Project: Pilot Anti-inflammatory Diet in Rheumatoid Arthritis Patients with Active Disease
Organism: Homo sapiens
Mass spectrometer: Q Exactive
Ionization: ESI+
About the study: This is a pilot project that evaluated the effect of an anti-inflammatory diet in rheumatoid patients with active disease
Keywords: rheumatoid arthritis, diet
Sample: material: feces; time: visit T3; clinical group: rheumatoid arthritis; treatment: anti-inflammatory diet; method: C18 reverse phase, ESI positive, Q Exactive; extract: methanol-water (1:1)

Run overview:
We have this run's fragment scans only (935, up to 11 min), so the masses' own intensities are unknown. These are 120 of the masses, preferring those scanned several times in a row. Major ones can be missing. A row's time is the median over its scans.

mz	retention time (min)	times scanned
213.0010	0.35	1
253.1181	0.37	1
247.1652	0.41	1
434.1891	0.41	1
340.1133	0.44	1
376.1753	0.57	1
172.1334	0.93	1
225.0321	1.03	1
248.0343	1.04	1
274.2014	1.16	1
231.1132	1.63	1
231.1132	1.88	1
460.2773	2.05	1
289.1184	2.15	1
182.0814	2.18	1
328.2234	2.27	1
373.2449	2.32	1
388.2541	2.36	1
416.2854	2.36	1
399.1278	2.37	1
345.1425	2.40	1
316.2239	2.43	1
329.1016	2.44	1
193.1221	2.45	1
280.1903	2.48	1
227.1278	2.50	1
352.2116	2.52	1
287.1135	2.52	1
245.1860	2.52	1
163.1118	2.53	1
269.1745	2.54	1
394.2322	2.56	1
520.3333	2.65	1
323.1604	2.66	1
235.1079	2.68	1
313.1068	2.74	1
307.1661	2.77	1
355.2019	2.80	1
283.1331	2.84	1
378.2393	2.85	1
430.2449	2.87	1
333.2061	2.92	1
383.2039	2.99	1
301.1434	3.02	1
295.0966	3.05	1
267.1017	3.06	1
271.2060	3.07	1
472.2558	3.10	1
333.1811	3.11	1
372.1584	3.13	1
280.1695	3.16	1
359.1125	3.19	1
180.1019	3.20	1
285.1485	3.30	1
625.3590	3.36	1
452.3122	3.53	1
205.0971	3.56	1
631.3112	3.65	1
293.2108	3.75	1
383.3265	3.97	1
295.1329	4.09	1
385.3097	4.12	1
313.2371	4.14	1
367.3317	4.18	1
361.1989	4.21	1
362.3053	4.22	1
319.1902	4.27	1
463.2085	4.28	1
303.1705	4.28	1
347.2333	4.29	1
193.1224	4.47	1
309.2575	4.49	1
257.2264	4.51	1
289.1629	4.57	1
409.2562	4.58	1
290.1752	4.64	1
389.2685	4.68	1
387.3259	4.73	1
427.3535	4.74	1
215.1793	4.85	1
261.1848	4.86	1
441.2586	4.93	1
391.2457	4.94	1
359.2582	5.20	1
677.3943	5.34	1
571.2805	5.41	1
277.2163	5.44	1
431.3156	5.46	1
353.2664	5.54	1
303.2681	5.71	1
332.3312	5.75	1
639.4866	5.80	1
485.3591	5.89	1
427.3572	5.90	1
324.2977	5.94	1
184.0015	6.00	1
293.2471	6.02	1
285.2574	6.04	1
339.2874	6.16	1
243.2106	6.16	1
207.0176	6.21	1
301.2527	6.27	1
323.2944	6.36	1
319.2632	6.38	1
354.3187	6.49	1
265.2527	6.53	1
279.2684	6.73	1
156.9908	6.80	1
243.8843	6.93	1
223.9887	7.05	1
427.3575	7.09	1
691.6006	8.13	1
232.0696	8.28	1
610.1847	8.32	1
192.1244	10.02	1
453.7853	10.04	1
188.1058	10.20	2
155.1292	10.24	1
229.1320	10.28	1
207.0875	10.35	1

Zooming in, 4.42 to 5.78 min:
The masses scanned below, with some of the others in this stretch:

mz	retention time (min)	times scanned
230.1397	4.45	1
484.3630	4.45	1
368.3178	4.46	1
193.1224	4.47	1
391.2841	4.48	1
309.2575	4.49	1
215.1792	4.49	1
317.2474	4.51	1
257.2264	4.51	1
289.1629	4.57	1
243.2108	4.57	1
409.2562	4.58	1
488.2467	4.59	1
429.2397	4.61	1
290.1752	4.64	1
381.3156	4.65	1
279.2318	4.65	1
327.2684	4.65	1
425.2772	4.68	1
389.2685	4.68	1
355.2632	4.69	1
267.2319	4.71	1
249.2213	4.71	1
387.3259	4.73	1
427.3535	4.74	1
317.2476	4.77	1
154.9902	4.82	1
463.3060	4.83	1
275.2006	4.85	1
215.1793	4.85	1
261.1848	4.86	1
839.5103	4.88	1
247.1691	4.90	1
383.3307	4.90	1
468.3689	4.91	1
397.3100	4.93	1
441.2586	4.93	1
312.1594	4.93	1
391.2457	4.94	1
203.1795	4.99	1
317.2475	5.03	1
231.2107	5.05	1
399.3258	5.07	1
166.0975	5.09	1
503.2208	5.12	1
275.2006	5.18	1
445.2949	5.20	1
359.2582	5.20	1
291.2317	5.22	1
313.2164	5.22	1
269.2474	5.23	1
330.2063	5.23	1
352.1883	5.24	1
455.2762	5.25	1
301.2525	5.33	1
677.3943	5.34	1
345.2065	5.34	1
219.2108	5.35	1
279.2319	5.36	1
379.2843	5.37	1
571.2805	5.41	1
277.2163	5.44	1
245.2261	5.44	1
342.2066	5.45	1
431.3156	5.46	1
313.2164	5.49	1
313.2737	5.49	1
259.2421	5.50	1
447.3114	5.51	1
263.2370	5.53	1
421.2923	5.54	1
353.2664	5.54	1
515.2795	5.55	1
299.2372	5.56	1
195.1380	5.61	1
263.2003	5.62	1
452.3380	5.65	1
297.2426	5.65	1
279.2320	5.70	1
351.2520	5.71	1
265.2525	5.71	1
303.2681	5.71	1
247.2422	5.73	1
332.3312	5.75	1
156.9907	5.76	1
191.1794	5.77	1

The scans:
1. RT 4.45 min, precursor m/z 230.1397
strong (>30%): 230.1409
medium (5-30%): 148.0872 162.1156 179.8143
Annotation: Best ion formula, uncertain: C12H16N5+. Estimated probability 0.55.
Peak assignments: 230.1409: C12H16N5+ precursor; 162.1156: C10H14N2+•; 148.0872: C8H10N3+ loss of C4H6N2

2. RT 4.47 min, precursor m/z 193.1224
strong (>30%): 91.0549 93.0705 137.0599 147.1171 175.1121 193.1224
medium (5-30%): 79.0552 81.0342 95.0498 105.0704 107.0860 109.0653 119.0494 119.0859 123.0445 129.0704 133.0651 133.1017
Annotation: Ion formula C12H17O2+; adduct and structure open. Estimated probability 0.99.
Peak assignments: 193.1224: C12H17O2+ precursor; 175.1121: C12H15O+ loss of H2O; 147.1171: C11H15+ loss of CH2O2; 137.0599: C8H9O2+ loss of C4H8; 133.1017: C10H13+ loss of C2H4O2; 133.0651: C9H9O+ loss of C3H8O; 129.0704: C10H9+; 123.0445: C7H7O2+ loss of C5H10; 119.0859: C9H11+ loss of C3H6O2; 119.0494: C8H7O+ loss of C4H10O; 109.0653: C7H9O+ loss of C5H8O; 107.0860: C8H11+ loss of C4H6O2; 105.0704: C8H9+ loss of C4H8O2; 95.0498: C6H7O+ loss of C6H10O; 93.0705: C7H9+ loss of C5H8O2; 91.0549: C7H7+ loss of C5H10O2; 81.0342: C5H5O+ loss of C7H12O; 79.0552: C6H7+ loss of C6H10O2

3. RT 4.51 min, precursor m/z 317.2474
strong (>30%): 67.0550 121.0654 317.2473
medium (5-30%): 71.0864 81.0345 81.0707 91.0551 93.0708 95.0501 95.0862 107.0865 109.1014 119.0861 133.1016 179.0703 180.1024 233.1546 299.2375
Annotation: Ion formula C21H33O2+; adduct and structure open. Estimated probability 0.99.
Peak assignments: 317.2473: C21H33O2+ precursor; 299.2375: C21H31O+ loss of H2O; 233.1546: C15H21O2+ loss of C6H12; 133.1016: C10H13+ loss of C11H20O2; 121.0654: C8H9O+ loss of C13H24O; 119.0861: C9H11+ loss of C12H22O2; 109.1014: C8H13+; 107.0865: C8H11+; 95.0862: C7H11+; 95.0501: C6H7O+; 93.0708: C7H9+; 91.0551: C7H7+; 81.0707: C6H9+; 81.0345: C5H5O+; 71.0864: C5H11+; 67.0550: C5H7+

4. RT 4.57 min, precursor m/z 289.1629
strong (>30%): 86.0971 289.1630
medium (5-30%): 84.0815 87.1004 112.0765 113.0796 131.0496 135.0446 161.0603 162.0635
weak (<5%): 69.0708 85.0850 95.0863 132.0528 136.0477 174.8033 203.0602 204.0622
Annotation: C17H22NO3+; most likely C17H21NO3 as [M+H]+. No structure assigned. The selected precursor is its M+1 isotope peak. Estimated probability 0.77.

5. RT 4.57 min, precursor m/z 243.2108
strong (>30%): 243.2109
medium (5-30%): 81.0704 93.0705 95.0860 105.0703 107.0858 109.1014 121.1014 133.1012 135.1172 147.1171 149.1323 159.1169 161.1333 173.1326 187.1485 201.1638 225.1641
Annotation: Ion formula C18H27+; adduct and structure open. Estimated probability 1.00.
Peak assignments: 243.2109: C18H27+ precursor; 201.1638: C15H21+ loss of C3H6; 187.1485: C14H19+ loss of C4H8; 173.1326: C13H17+ loss of C5H10; 161.1333: C12H17+ loss of C6H10; 159.1169: C12H15+ loss of C6H12; 149.1323: C11H17+ loss of C7H10; 147.1171: C11H15+ loss of C7H12; 135.1172: C10H15+ loss of C8H12; 133.1012: C10H13+ loss of C8H14; 121.1014: C9H13+ loss of C9H14; 109.1014: C8H13+ loss of C10H14; 107.0858: C8H11+ loss of C10H16; 105.0703: C8H9+ loss of C10H18; 95.0860: C7H11+ loss of C11H16; 93.0705: C7H9+ loss of C11H18; 81.0704: C6H9+ loss of C12H18

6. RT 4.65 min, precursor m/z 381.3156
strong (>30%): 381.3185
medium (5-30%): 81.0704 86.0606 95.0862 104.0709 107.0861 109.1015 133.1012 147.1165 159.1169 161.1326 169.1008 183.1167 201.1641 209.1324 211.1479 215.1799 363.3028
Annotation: Ion formula C27H41O+; adduct and structure open. Estimated probability 1.00. Likely class: Steroids and steroid derivatives.
Candidates for C27H44O3 [M+H-2H2O]+, with the chance of each: Calcitriol, C=C1C(=CC=C2CCCC3(C)C2CCC3C(C)CCCC(C)(C)O)CC(O)CC1O: 0.16; something else: 0.84
Peak assignments: 381.3185: C27H41O+ precursor; 215.1799: C16H23+ loss of C11H18O; 211.1479: C16H19+ loss of C11H22O; 209.1324: C16H17+ loss of C11H24O; 201.1641: C15H21+ loss of C12H20O; 183.1167: C14H15+ loss of C13H26O; 169.1008: C13H13+; 161.1326: C12H17+; 159.1169: C12H15+; 147.1165: C11H15+; 133.1012: C10H13+; 109.1015: C8H13+; 107.0861: C8H11+; 95.0862: C7H11+; 81.0704: C6H9+

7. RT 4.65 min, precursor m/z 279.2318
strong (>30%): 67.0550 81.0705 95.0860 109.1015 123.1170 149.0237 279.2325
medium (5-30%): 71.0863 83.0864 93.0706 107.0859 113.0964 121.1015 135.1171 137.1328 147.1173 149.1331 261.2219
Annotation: Ion formula C18H31O2+; adduct and structure open. Estimated probability 1.00. Likely class: Fatty Acyls.
Peak assignments: 279.2325: C18H31O2+ precursor; 261.2219: C18H29O+ loss of H2O; 149.1331: C11H17+ loss of C7H14O2; 147.1173: C11H15+ loss of C7H16O2; 137.1328: C10H17+ loss of C8H14O2; 135.1171: C10H15+ loss of C8H16O2; 123.1170: C9H15+ loss of C9H16O2; 121.1015: C9H13+ loss of C9H18O2; 113.0964: C7H13O+ loss of C11H18O; 109.1015: C8H13+ loss of C10H18O2; 107.0859: C8H11+ loss of C10H20O2; 95.0860: C7H11+ loss of C11H20O2; 93.0706: C7H9+ loss of C11H22O2; 83.0864: C6H11+ loss of C12H20O2; 81.0705: C6H9+ loss of C12H22O2; 71.0863: C5H11+; 67.0550: C5H7+

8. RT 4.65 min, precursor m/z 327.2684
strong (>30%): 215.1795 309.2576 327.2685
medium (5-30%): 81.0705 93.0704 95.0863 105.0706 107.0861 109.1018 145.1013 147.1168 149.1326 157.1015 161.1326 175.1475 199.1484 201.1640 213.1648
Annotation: Ion formula C23H35O+; adduct and structure open. Estimated probability 1.00. Likely class: Steroids and steroid derivatives.
Candidates for C23H34O [M+H]+, with the chance of each: C=C1C=CCC23CCC4C(CCC5CC(O)CCC54C)C2CCC13: 0.07; C#CC(C)C1CCC2C3CC=C4CC(O)CCC4(C)C3CCC12C: 0.06; CC1CC(O)CC2CCC3=C4CCC5CCCCC5C4=CCC3C12: 0.03; something else: 0.84
Peak assignments: 327.2685: C23H35O+ precursor; 309.2576: C23H33+ loss of H2O; 215.1795: C16H23+ loss of C7H12O; 213.1648: C16H21+ loss of C7H14O; 201.1640: C15H21+ loss of C8H14O; 199.1484: C15H19+ loss of C8H16O; 161.1326: C12H17+ loss of C11H18O; 157.1015: C12H13+ loss of C11H22O; 149.1326: C11H17+ loss of C12H18O; 147.1168: C11H15+ loss of C12H20O; 145.1013: C11H13+ loss of C12H22O; 109.1018: C8H13+; 107.0861: C8H11+; 105.0706: C8H9+; 95.0863: C7H11+; 93.0704: C7H9+; 81.0705: C6H9+

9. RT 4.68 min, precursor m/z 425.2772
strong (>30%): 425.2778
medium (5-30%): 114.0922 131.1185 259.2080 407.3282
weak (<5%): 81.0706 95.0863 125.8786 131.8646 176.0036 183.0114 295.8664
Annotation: Best ion formula, uncertain: C21H42KN2O4+. This ion alone may not settle the call. Estimated probability 0.58.
Peak assignments: 425.2778: C21H42KN2O4+ precursor; 131.1185: C6H15N2O+; 114.0922: C6H12NO+; 95.0863: C7H11+; 81.0706: C6H9+

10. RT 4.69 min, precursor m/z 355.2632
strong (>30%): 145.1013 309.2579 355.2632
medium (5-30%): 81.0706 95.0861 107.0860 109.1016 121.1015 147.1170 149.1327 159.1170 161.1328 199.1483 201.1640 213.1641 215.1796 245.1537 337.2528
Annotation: Ion formula C24H35O2+; adduct and structure open. Estimated probability 1.00.
Peak assignments: 355.2632: C24H35O2+ precursor; 337.2528: C24H33O+ loss of H2O; 309.2579: C23H33+ loss of CH2O2; 245.1537: C16H21O2+ loss of C8H14; 215.1796: C16H23+ loss of C8H12O2; 213.1641: C16H21+ loss of C8H14O2; 201.1640: C15H21+ loss of C9H14O2; 199.1483: C15H19+ loss of C9H16O2; 161.1328: C12H17+ loss of C12H18O2; 159.1170: C12H15+ loss of C12H20O2; 149.1327: C11H17+; 147.1170: C11H15+; 145.1013: C11H13+; 121.1015: C9H13+; 109.1016: C8H13+; 107.0860: C8H11+; 95.0861: C7H11+; 81.0706: C6H9+

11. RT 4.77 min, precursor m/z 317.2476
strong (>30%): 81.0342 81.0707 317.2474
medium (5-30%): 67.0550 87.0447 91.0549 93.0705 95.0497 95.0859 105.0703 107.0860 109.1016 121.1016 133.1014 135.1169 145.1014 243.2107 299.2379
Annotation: Ion formula C21H33O2+; adduct and structure open. Estimated probability 0.96.
Peak assignments: 317.2474: C21H33O2+ precursor; 299.2379: C21H31O+ loss of H2O; 243.2107: C18H27+ loss of C3H6O2; 145.1014: C11H13+ loss of C10H20O2; 135.1169: C10H15+ loss of C11H18O2; 133.1014: C10H13+ loss of C11H20O2; 121.1016: C9H13+ loss of C12H20O2; 109.1016: C8H13+; 107.0860: C8H11+; 105.0703: C8H9+; 95.0859: C7H11+; 95.0497: C6H7O+; 93.0705: C7H9+; 91.0549: C7H7+; 87.0447: C4H7O2+; 81.0707: C6H9+; 81.0342: C5H5O+; 67.0550: C5H7+

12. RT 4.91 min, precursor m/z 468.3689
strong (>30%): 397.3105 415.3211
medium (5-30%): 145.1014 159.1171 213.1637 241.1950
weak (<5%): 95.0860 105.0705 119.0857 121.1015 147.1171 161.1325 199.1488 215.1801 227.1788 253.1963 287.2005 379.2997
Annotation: Neutral formula C27H46O5 ([M+NH4]+); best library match trihydroxycholestanoic acid, SMILES CC(CCCC(C)C1CCC2C3C(O)CC4CC(O)CCC4(C)C3CC(O)C12C)C(=O)O.
Peak assignments: 415.3211: C27H43O3+ loss of 2 H2O + NH3; 397.3105: C27H41O2+; 379.2997: C27H39O+; 253.1963: C19H25+; 241.1950: C18H25+; 215.1801: C16H23+; 213.1637: C16H21+; 199.1488: C15H19+; 161.1325: C12H17+; 159.1171: C12H15+; 147.1171: C11H15+; 145.1014: C11H13+; 121.1015: C9H13+; 119.0857: C9H11+; 105.0705: C8H9+; 95.0860: C7H11+

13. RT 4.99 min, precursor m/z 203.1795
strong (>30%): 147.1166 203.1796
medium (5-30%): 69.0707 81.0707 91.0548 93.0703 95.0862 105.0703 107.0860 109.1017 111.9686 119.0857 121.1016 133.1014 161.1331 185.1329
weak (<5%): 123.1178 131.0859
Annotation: Ion formula C15H23+; adduct and structure open. Estimated probability 1.00.
Peak assignments: 203.1796: C15H23+ precursor; 161.1331: C12H17+ loss of C3H6; 147.1166: C11H15+ loss of C4H8; 133.1014: C10H13+ loss of C5H10; 131.0859: C10H11+ loss of C5H12; 123.1178: C9H15+ loss of C6H8; 121.1016: C9H13+ loss of C6H10; 119.0857: C9H11+ loss of C6H12; 109.1017: C8H13+ loss of C7H10; 107.0860: C8H11+ loss of C7H12; 105.0703: C8H9+ loss of C7H14; 95.0862: C7H11+ loss of C8H12; 93.0703: C7H9+ loss of C8H14; 91.0548: C7H7+ loss of C8H16; 81.0707: C6H9+ loss of C9H14; 69.0707: C5H9+ loss of C10H14

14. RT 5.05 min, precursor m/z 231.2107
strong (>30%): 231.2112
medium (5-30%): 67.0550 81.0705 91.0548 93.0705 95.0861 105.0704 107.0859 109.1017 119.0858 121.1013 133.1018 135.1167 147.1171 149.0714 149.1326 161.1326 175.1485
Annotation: Ion formula C17H27+; adduct and structure open. Estimated probability 1.00.
Peak assignments: 231.2112: C17H27+ precursor; 175.1485: C13H19+ loss of C4H8; 161.1326: C12H17+ loss of C5H10; 149.1326: C11H17+ loss of C6H10; 147.1171: C11H15+ loss of C6H12; 135.1167: C10H15+ loss of C7H12; 133.1018: C10H13+ loss of C7H14; 121.1013: C9H13+ loss of C8H14; 119.0858: C9H11+ loss of C8H16; 109.1017: C8H13+ loss of C9H14; 107.0859: C8H11+ loss of C9H16; 105.0704: C8H9+ loss of C9H18; 95.0861: C7H11+ loss of C10H16; 93.0705: C7H9+ loss of C10H18; 91.0548: C7H7+ loss of C10H20; 81.0705: C6H9+ loss of C11H18; 67.0550: C5H7+ loss of C12H20

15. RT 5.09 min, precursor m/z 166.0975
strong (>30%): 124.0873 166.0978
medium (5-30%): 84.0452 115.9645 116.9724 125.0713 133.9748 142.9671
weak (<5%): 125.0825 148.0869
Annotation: C8H12N3O+; most likely C8H11N3O as [M+H]+. No structure assigned. Estimated probability 0.92.
Peak assignments: 166.0978: C8H12N3O+ precursor; 125.0713: C6H9N2O+ loss of C2H3N; 124.0873: C6H10N3+ loss of C2H2O; 84.0452: C4H6NO+ loss of C4H6N2

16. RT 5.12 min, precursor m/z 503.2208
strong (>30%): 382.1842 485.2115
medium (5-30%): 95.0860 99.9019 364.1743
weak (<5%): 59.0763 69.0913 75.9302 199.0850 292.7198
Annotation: Losses from the precursor: H2O to 485.2115. Tentative formulas, best first: C20H36N2NaO11+, score 0.78; C26H35N2O6S+, score 0.22. The first would be C20H36N2O11 as [M+Na]+. Assuming C20H36N2NaO11+: fragments: 485.2115 C20H34N2NaO10+, 382.1842 C17H29NNaO7+, 364.1743 C17H27NNaO6+, 95.0860 C7H11+. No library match.

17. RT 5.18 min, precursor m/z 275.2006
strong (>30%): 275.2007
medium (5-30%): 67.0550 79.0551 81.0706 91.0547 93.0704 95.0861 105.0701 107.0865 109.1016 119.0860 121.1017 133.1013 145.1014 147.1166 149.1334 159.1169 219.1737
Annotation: Ion formula C18H27O2+; adduct and structure open. Estimated probability 1.00.
Peak assignments: 275.2007: C18H27O2+ precursor; 159.1169: C12H15+ loss of C6H12O2; 149.1334: C11H17+ loss of C7H10O2; 147.1166: C11H15+ loss of C7H12O2; 145.1014: C11H13+ loss of C7H14O2; 133.1013: C10H13+ loss of C8H14O2; 121.1017: C9H13+ loss of C9H14O2; 119.0860: C9H11+ loss of C9H16O2; 109.1016: C8H13+ loss of C10H14O2; 107.0865: C8H11+ loss of C10H16O2; 105.0701: C8H9+ loss of C10H18O2; 95.0861: C7H11+ loss of C11H16O2; 93.0704: C7H9+ loss of C11H18O2; 91.0547: C7H7+ loss of C11H20O2; 81.0706: C6H9+ loss of C12H18O2; 79.0551: C6H7+ loss of C12H20O2; 67.0550: C5H7+

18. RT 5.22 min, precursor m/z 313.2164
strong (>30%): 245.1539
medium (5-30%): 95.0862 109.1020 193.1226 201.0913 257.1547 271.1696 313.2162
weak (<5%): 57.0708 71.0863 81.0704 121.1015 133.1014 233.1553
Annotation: Ion formula C21H29O2+; adduct and structure open. Estimated probability 1.00.
Candidates, with the chance of each: 11-Hydroxy-THC, CCCCCc1cc(O)c2c(c1)OC(C)(C)C1CCC(CO)=CC21 as [M+H-H2O]+: 0.35; 8-Hydroxy-delta-9-THC, CCCCCc1cc(O)c2c(c1)OC(C)(C)C1CC(O)C(C)=CC21 as [M+H-H2O]+: 0.11; 7-Hydroxycannabidiol, C=C(C)C1CCC(CO)=CC1c1c(O)cc(CCCCC)cc1O as [M+H-H2O]+: 0.10; C=C(C)C1CCC(C)=C2Oc3cc(CCCCC)cc(O)c3C21 as [M+H]+: 0.06; C=C1CCC2C(c3c(O)cc(CCCCC)cc3OC2(C)C)C1O as [M+H-H2O]+: 0.04; something else: 0.34
Peak assignments: 313.2162: C21H29O2+ precursor; 271.1696: C18H23O2+ loss of C3H6; 257.1547: C17H21O2+ loss of C4H8; 245.1539: C16H21O2+ loss of C5H8; 201.0913: C13H13O2+ loss of C8H16; 193.1226: C12H17O2+ loss of C9H12; 109.1020: C8H13+; 95.0862: C7H11+; 81.0704: C6H9+

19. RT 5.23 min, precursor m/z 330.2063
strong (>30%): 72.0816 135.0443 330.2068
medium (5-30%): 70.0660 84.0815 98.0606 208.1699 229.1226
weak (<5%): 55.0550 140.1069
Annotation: Tentatively Piperamide-C9:1, O=C(CCCCCCC=Cc1ccc2c(c1)OCO2)N1CCCC1 (C20H27NO3, [M+H]+). Estimated probability 0.67.
Candidates for C20H27NO3 [M+H]+, with the chance of each: Piperamide-C9:1, O=C(CCCCCCC=Cc1ccc2c(c1)OCO2)N1CCCC1: 0.67; something else: 0.33
Peak assignments: 330.2068: C20H28NO3+ precursor; 229.1226: C15H17O2+ loss of C5H11NO; 208.1699: C13H22NO+ loss of C7H6O2; 135.0443: C8H7O2+ loss of C12H21NO; 98.0606: C5H8NO+; 84.0815: C5H10N+; 72.0816: C4H10N+; 70.0660: C4H8N+

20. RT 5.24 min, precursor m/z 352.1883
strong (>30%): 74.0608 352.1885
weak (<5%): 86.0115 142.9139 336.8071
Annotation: Appears at about the same time as scan 19, and the two masses fit one molecule, C20H27NO3, as [M+H]+ there and [M+Na]+ here. Tentatively Piperamide-C9:1, O=C(CCCCCCC=Cc1ccc2c(c1)OCO2)N1CCCC1 (C20H27NO3, [M+Na]+). Estimated probability 0.61. Likely class: Benzodioxoles. This ion alone may not settle the call.
Peak assignments: 352.1885: C20H27NNaO3+ precursor; 74.0608: C3H8NO+

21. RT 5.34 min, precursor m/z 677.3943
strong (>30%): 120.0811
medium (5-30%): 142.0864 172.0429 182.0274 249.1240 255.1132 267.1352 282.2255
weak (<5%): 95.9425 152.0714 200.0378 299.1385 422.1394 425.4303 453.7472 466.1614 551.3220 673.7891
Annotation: By mass alone: 142.0864 C7H12NO2+, 120.0811 C8H10N+. Commonly read as 120.0811 (phenylalanine immonium), though other structures fit. Formula: undetermined. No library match.

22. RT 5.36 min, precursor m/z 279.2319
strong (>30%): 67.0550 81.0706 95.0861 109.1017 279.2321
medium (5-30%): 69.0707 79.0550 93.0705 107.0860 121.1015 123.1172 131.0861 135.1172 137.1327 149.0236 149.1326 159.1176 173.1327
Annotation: Ion formula C18H31O2+; adduct and structure open. Estimated probability 1.00.
Peak assignments: 279.2321: C18H31O2+ precursor; 149.1326: C11H17+ loss of C7H14O2; 137.1327: C10H17+ loss of C8H14O2; 135.1172: C10H15+ loss of C8H16O2; 131.0861: C10H11+; 123.1172: C9H15+ loss of C9H16O2; 121.1015: C9H13+ loss of C9H18O2; 109.1017: C8H13+ loss of C10H18O2; 107.0860: C8H11+ loss of C10H20O2; 95.0861: C7H11+ loss of C11H20O2; 93.0705: C7H9+ loss of C11H22O2; 81.0706: C6H9+ loss of C12H22O2; 79.0550: C6H7+; 69.0707: C5H9+; 67.0550: C5H7+

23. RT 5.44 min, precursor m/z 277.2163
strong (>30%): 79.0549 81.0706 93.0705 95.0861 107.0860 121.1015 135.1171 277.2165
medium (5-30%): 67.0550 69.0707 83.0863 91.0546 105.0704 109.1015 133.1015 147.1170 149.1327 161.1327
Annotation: Ion formula C18H29O2+; adduct and structure open. Estimated probability 1.00.
Peak assignments: 277.2165: C18H29O2+ precursor; 161.1327: C12H17+ loss of C6H12O2; 149.1327: C11H17+ loss of C7H12O2; 147.1170: C11H15+ loss of C7H14O2; 135.1171: C10H15+ loss of C8H14O2; 133.1015: C10H13+ loss of C8H16O2; 121.1015: C9H13+ loss of C9H16O2; 109.1015: C8H13+ loss of C10H16O2; 107.0860: C8H11+ loss of C10H18O2; 105.0704: C8H9+ loss of C10H20O2; 95.0861: C7H11+ loss of C11H18O2; 93.0705: C7H9+ loss of C11H20O2; 91.0546: C7H7+ loss of C11H22O2; 83.0863: C6H11+ loss of C12H18O2; 81.0706: C6H9+ loss of C12H20O2; 79.0549: C6H7+ loss of C12H22O2; 69.0707: C5H9+; 67.0550: C5H7+

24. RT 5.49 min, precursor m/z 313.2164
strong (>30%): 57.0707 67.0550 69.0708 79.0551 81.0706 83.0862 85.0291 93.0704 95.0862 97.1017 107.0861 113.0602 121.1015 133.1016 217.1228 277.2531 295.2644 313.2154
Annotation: Best ion formula, uncertain: C21H29O2+. This ion alone may not settle the call. Estimated probability 0.85.
Peak assignments: 313.2154: C21H29O2+ precursor; 217.1228: C14H17O2+ loss of C7H12; 133.1016: C10H13+ loss of C11H16O2; 121.1015: C9H13+ loss of C12H16O2; 113.0602: C6H9O2+; 107.0861: C8H11+; 97.1017: C7H13+; 95.0862: C7H11+; 93.0704: C7H9+; 85.0291: C4H5O2+; 83.0862: C6H11+; 81.0706: C6H9+; 79.0551: C6H7+; 69.0708: C5H9+; 67.0550: C5H7+; 57.0707: C4H9+

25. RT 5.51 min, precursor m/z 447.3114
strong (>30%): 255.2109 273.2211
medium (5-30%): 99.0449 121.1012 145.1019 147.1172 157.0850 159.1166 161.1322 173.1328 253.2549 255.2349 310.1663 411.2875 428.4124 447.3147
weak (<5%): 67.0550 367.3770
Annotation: C27H43O5+; most likely C27H42O5 as [M+H]+. No structure assigned. Estimated probability 0.95.
Peak assignments: 447.3147: C27H43O5+ precursor; 273.2211: C19H29O+ loss of C8H14O4; 255.2109: C19H27+ loss of C8H16O5; 173.1328: C13H17+; 161.1322: C12H17+; 159.1166: C12H15+; 147.1172: C11H15+; 145.1019: C11H13+; 121.1012: C9H13+; 99.0449: C5H7O2+; 67.0550: C5H7+

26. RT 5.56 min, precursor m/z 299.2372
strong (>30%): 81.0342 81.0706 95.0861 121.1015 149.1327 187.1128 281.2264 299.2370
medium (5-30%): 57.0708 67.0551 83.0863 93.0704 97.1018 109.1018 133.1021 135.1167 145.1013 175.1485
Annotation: Ion formula C21H31O+; adduct and structure open. Estimated probability 0.99.
Peak assignments: 299.2370: C21H31O+ precursor; 281.2264: C21H29+ loss of H2O; 187.1128: C13H15O+ loss of C8H16; 175.1485: C13H19+ loss of C8H12O; 149.1327: C11H17+ loss of C10H14O; 145.1013: C11H13+ loss of C10H18O; 135.1167: C10H15+ loss of C11H16O; 133.1021: C10H13+ loss of C11H18O; 121.1015: C9H13+ loss of C12H18O; 109.1018: C8H13+ loss of C13H18O; 97.1018: C7H13+; 95.0861: C7H11+; 93.0704: C7H9+; 83.0863: C6H11+; 81.0706: C6H9+; 81.0342: C5H5O+; 67.0551: C5H7+; 57.0708: C4H9+

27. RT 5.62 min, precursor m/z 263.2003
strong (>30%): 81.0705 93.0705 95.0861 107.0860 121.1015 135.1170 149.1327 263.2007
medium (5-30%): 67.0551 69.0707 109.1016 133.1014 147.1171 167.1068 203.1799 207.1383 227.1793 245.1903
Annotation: Level 3: related to the [M+H-H2O]+ ion of 4-hydroxy-6-[2-(2-methyl-1,2,4a,5,6,7,8,8a-octahydronaphthalen-1-yl)ethyl]oxan-2-one, CC1C=CC2CCCCC2C1CCC1CC(O)CC(=O)O1, with -C (-12.0000 Da). 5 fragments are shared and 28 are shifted. That gives C17H27O2+. The formula is firmer than the structure.
Peak assignments: 263.2007: C17H27O2+ precursor; 245.1903: C17H25O+ loss of H2O; 227.1793: C17H23+ loss of 2 H2O; 207.1383: C13H19O2+ loss of C4H8; 203.1799: C15H23+ loss of C2H4O2; 167.1068: C10H15O2+ loss of C7H12; 149.1327: C11H17+ loss of C6H10O2; 147.1171: C11H15+ loss of C6H12O2; 135.1170: C10H15+ loss of C7H12O2; 133.1014: C10H13+ loss of C7H14O2; 121.1015: C9H13+ loss of C8H14O2; 109.1016: C8H13+ loss of C9H14O2; 107.0860: C8H11+ loss of C9H16O2; 95.0861: C7H11+ loss of C10H16O2; 93.0705: C7H9+ loss of C10H18O2; 81.0705: C6H9+ loss of C11H18O2; 69.0707: C5H9+ loss of C12H18O2; 67.0551: C5H7+ loss of C12H20O2

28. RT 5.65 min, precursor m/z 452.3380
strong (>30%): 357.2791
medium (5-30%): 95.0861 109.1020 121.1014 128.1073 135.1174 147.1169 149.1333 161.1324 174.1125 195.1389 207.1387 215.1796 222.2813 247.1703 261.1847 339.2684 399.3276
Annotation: Best ion formula, uncertain: C26H46NO5+. Estimated probability 0.65.
Candidates for C26H42O5 [M+NH4]+, with the chance of each: CC(=O)OC1CCC2(C)C(CCC3C2CC(O)C2(C)C(C(C)CCC(=O)O)CCC32)C1: 0.18; CC(=O)OC1CCC2(C)C(C1)CC(O)C1C2CCC2(C)C(C(C)CCC(=O)O)CCC12: 0.08; CC(=O)OC1CC2C(CCC3CC(O)CCC32C)C2CCC(C(C)CCC(=O)O)C12C: 0.07; CC(=O)OC1CC2CC(O)CCC2(C)C2CCC3(C)C(C(C)CCC(=O)O)CCC3C12: 0.05; something else: 0.62
Peak assignments: 357.2791: C24H37O2+; 339.2684: C24H35O+; 261.1847: C17H25O2+ loss of C9H21NO3; 247.1703: C16H23O2+; 215.1796: C16H23+; 207.1387: C13H19O2+; 195.1389: C12H19O2+; 174.1125: C8H16NO3+; 161.1324: C12H17+; 149.1333: C11H17+; 147.1169: C11H15+; 135.1174: C10H15+; 121.1014: C9H13+; 109.1020: C8H13+; 95.0861: C7H11+

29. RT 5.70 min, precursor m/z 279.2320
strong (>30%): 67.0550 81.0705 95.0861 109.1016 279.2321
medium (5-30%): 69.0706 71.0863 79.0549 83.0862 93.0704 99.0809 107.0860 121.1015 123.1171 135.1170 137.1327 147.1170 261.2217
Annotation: Ion formula C18H31O2+; adduct and structure open. May be an in-source fragment. Estimated probability 1.00.
Peak assignments: 279.2321: C18H31O2+ precursor; 261.2217: C18H29O+ loss of H2O; 147.1170: C11H15+ loss of C7H16O2; 137.1327: C10H17+ loss of C8H14O2; 135.1170: C10H15+ loss of C8H16O2; 123.1171: C9H15+ loss of C9H16O2; 121.1015: C9H13+ loss of C9H18O2; 109.1016: C8H13+ loss of C10H18O2; 107.0860: C8H11+ loss of C10H20O2; 99.0809: C6H11O+ loss of C12H20O; 95.0861: C7H11+ loss of C11H20O2; 93.0704: C7H9+ loss of C11H22O2; 83.0862: C6H11+ loss of C12H20O2; 81.0705: C6H9+ loss of C12H22O2; 79.0549: C6H7+; 71.0863: C5H11+; 69.0706: C5H9+; 67.0550: C5H7+

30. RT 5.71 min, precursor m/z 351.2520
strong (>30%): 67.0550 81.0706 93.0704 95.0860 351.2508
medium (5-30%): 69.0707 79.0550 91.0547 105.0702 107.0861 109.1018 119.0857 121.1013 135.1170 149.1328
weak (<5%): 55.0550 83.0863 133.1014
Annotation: Formula C21H34O4, ion [M+H]+. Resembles 10-Gingerol (CCCCCCCCCC(O)CC(=O)CCc1ccc(O)c(OC)c1) but not peak for peak; possibly an isomer. Chain, branch and double-bond positions are not determined.
Peak assignments: 351.2508: C21H35O4+ precursor; 149.1328: C11H17+; 135.1170: C10H15+; 133.1014: C10H13+; 121.1013: C9H13+; 119.0857: C9H11+; 109.1018: C8H13+; 107.0861: C8H11+; 105.0702: C8H9+; 95.0860: C7H11+; 93.0704: C7H9+; 91.0547: C7H7+; 83.0863: C6H11+; 81.0706: C6H9+; 79.0550: C6H7+; 69.0707: C5H9+; 67.0550: C5H7+; 55.0550: C4H7+

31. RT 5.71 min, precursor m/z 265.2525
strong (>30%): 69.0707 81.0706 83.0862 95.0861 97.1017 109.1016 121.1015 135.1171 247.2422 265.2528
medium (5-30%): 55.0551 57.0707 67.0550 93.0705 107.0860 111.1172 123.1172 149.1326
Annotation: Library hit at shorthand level: FA 18:1 | C18H34O2 | [M+H-H2O]+.
Peak assignments: 265.2528: C18H33O+ precursor; 247.2422: C18H31+ loss of H2O; 149.1326: C11H17+ loss of C7H16O; 135.1171: C10H15+ loss of C8H18O; 123.1172: C9H15+ loss of C9H18O; 121.1015: C9H13+ loss of C9H20O; 111.1172: C8H15+ loss of C10H18O; 109.1016: C8H13+ loss of C10H20O; 107.0860: C8H11+ loss of C10H22O; 97.1017: C7H13+ loss of C11H20O; 95.0861: C7H11+ loss of C11H22O; 93.0705: C7H9+ loss of C11H24O; 83.0862: C6H11+ loss of C12H22O; 81.0706: C6H9+ loss of C12H24O; 69.0707: C5H9+ loss of C13H24O; 67.0550: C5H7+ loss of C13H26O; 57.0707: C4H9+; 55.0551: C4H7+

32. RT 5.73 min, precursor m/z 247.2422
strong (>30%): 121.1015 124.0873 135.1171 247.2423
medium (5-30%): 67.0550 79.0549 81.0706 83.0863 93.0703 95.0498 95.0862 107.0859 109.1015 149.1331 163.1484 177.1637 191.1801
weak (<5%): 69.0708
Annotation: Comes out with scan 31, and together they fit one molecule, C18H34O2, as [M+H-H2O]+ there and [M+H-2H2O]+ here. So this ion is probably C18H31+.
Candidates, with the chance of each: octadeca-7,9,12-trien-6-ol, CCCCCC=CCC=CC=CC(O)CCCCC as [M+H-H2O]+: 0.16; octadeca-9,12,15-trien-8-ol, CCC=CCC=CCC=CC(O)CCCCCCC as [M+H-H2O]+: 0.08; octadeca-3,6,9,12-tetraene, CCC=CCC=CCC=CCC=CCCCCC as [M+H]+: 0.06; something else: 0.70
Peak assignments: 247.2423: C18H31+ precursor; 191.1801: C14H23+ loss of C4H8; 177.1637: C13H21+ loss of C5H10; 163.1484: C12H19+ loss of C6H12; 149.1331: C11H17+ loss of C7H14; 135.1171: C10H15+ loss of C8H16; 121.1015: C9H13+ loss of C9H18; 109.1015: C8H13+ loss of C10H18; 107.0859: C8H11+ loss of C10H20; 95.0862: C7H11+ loss of C11H20; 93.0703: C7H9+ loss of C11H22; 83.0863: C6H11+ loss of C12H20; 81.0706: C6H9+ loss of C12H22; 79.0549: C6H7+ loss of C12H24; 69.0708: C5H9+ loss of C13H22; 67.0550: C5H7+ loss of C13H24

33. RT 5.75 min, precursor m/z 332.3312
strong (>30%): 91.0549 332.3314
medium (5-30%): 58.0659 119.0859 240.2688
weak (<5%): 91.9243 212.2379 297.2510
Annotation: Best ion formula, uncertain: C23H42N+. Estimated probability 0.79.
Peak assignments: 332.3314: C23H42N+ precursor; 240.2688: C16H34N+ loss of C7H8; 119.0859: C9H11+; 91.0549: C7H7+; 58.0659: C3H8N+

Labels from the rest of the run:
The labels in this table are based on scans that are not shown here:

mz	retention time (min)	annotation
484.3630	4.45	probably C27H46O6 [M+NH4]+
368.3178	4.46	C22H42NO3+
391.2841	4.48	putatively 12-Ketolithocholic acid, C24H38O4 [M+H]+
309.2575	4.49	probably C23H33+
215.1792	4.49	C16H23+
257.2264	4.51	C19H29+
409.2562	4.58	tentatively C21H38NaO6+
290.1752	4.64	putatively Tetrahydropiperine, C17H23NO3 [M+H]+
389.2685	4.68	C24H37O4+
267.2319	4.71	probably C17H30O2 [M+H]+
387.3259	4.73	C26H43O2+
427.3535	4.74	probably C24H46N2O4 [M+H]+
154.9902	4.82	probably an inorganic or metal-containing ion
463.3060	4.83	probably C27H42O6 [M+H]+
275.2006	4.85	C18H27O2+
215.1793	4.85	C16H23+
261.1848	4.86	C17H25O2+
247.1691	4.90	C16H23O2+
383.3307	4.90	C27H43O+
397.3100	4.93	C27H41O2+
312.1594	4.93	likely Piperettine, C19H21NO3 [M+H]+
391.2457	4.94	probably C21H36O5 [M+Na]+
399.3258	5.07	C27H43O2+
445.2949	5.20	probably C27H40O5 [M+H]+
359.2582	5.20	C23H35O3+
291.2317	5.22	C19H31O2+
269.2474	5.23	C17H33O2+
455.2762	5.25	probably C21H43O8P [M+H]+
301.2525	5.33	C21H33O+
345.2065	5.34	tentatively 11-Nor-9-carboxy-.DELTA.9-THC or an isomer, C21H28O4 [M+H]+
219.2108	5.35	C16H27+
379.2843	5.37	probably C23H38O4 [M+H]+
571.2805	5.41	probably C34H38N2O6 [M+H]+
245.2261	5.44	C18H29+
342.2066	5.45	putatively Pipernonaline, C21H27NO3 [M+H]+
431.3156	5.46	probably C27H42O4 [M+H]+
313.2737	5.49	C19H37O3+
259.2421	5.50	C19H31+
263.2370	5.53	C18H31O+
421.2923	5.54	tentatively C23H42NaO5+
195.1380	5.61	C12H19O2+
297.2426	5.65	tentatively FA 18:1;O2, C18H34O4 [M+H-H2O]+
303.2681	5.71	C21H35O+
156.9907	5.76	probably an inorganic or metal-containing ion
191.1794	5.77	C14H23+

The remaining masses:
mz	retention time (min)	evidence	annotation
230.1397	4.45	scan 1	tentatively C12H16N5+
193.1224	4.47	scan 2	C12H17O2+
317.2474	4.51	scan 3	C21H33O2+
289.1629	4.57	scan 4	perhaps an isotope peak of C17H22NO3+
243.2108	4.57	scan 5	C18H27+
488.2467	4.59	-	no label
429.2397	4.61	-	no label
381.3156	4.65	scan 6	C27H41O+
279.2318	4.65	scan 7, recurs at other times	C18H31O2+ (perhaps background, or a peak's tail)
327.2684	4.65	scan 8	C23H35O+
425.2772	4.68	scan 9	tentatively C21H42KN2O4+
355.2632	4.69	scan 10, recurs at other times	C24H35O2+ (perhaps background, or a peak's tail)
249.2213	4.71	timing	probably [M+H-H2O]+ of the molecule that gives 267.2319 (C17H30O2)
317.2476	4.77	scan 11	C21H33O2+
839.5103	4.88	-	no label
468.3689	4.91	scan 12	putatively trihydroxycholestanoic acid, C27H46O5 [M+NH4]+
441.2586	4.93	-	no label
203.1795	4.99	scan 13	C15H23+
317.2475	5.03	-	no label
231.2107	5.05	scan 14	C17H27+
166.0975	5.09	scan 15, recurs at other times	probably C8H11N3O [M+H]+ (perhaps background, or a peak's tail)
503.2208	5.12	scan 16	no label
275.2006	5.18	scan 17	C18H27O2+
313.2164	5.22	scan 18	C21H29O2+
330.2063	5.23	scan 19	tentatively Piperamide-C9:1, C20H27NO3 [M+H]+
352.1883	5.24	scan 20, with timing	probably [M+Na]+ of the molecule that gives 330.2063 (tentatively Piperamide-C9:1)
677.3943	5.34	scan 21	no label
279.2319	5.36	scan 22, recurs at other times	C18H31O2+ (perhaps background, or a peak's tail)
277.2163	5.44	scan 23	C18H29O2+
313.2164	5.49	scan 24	tentatively C21H29O2+
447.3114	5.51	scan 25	probably C27H42O5 [M+H]+
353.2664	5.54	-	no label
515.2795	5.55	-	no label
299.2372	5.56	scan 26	C21H31O+
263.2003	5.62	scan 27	C17H27O2+
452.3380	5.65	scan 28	tentatively C26H46NO5+
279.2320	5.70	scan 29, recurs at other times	C18H31O2+ (perhaps background, or a peak's tail)
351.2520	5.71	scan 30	tentatively 10-Gingerol or an isomer, C21H34O4 [M+H]+
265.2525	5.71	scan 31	putatively FA 18:1, C18H34O2 [M+H-H2O]+
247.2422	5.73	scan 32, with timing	probably [M+H-2H2O]+ of the molecule that gives 265.2525 (putatively FA 18:1)
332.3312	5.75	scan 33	tentatively C23H42N+

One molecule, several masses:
- At 4.71 min, 2 masses probably come from one molecule, C17H30O2: 267.2319 [M+H]+ and 249.2213 [M+H-H2O]+.
- At 5.23 min, 2 masses probably come from one molecule, tentatively Piperamide-C9:1 (C20H27NO3): 330.2063 [M+H]+ and 352.1883 [M+Na]+.
- At 5.71 min, 2 masses probably come from one molecule, putatively FA 18:1 (C18H34O2): 265.2525 [M+H-H2O]+ and 247.2422 [M+H-2H2O]+.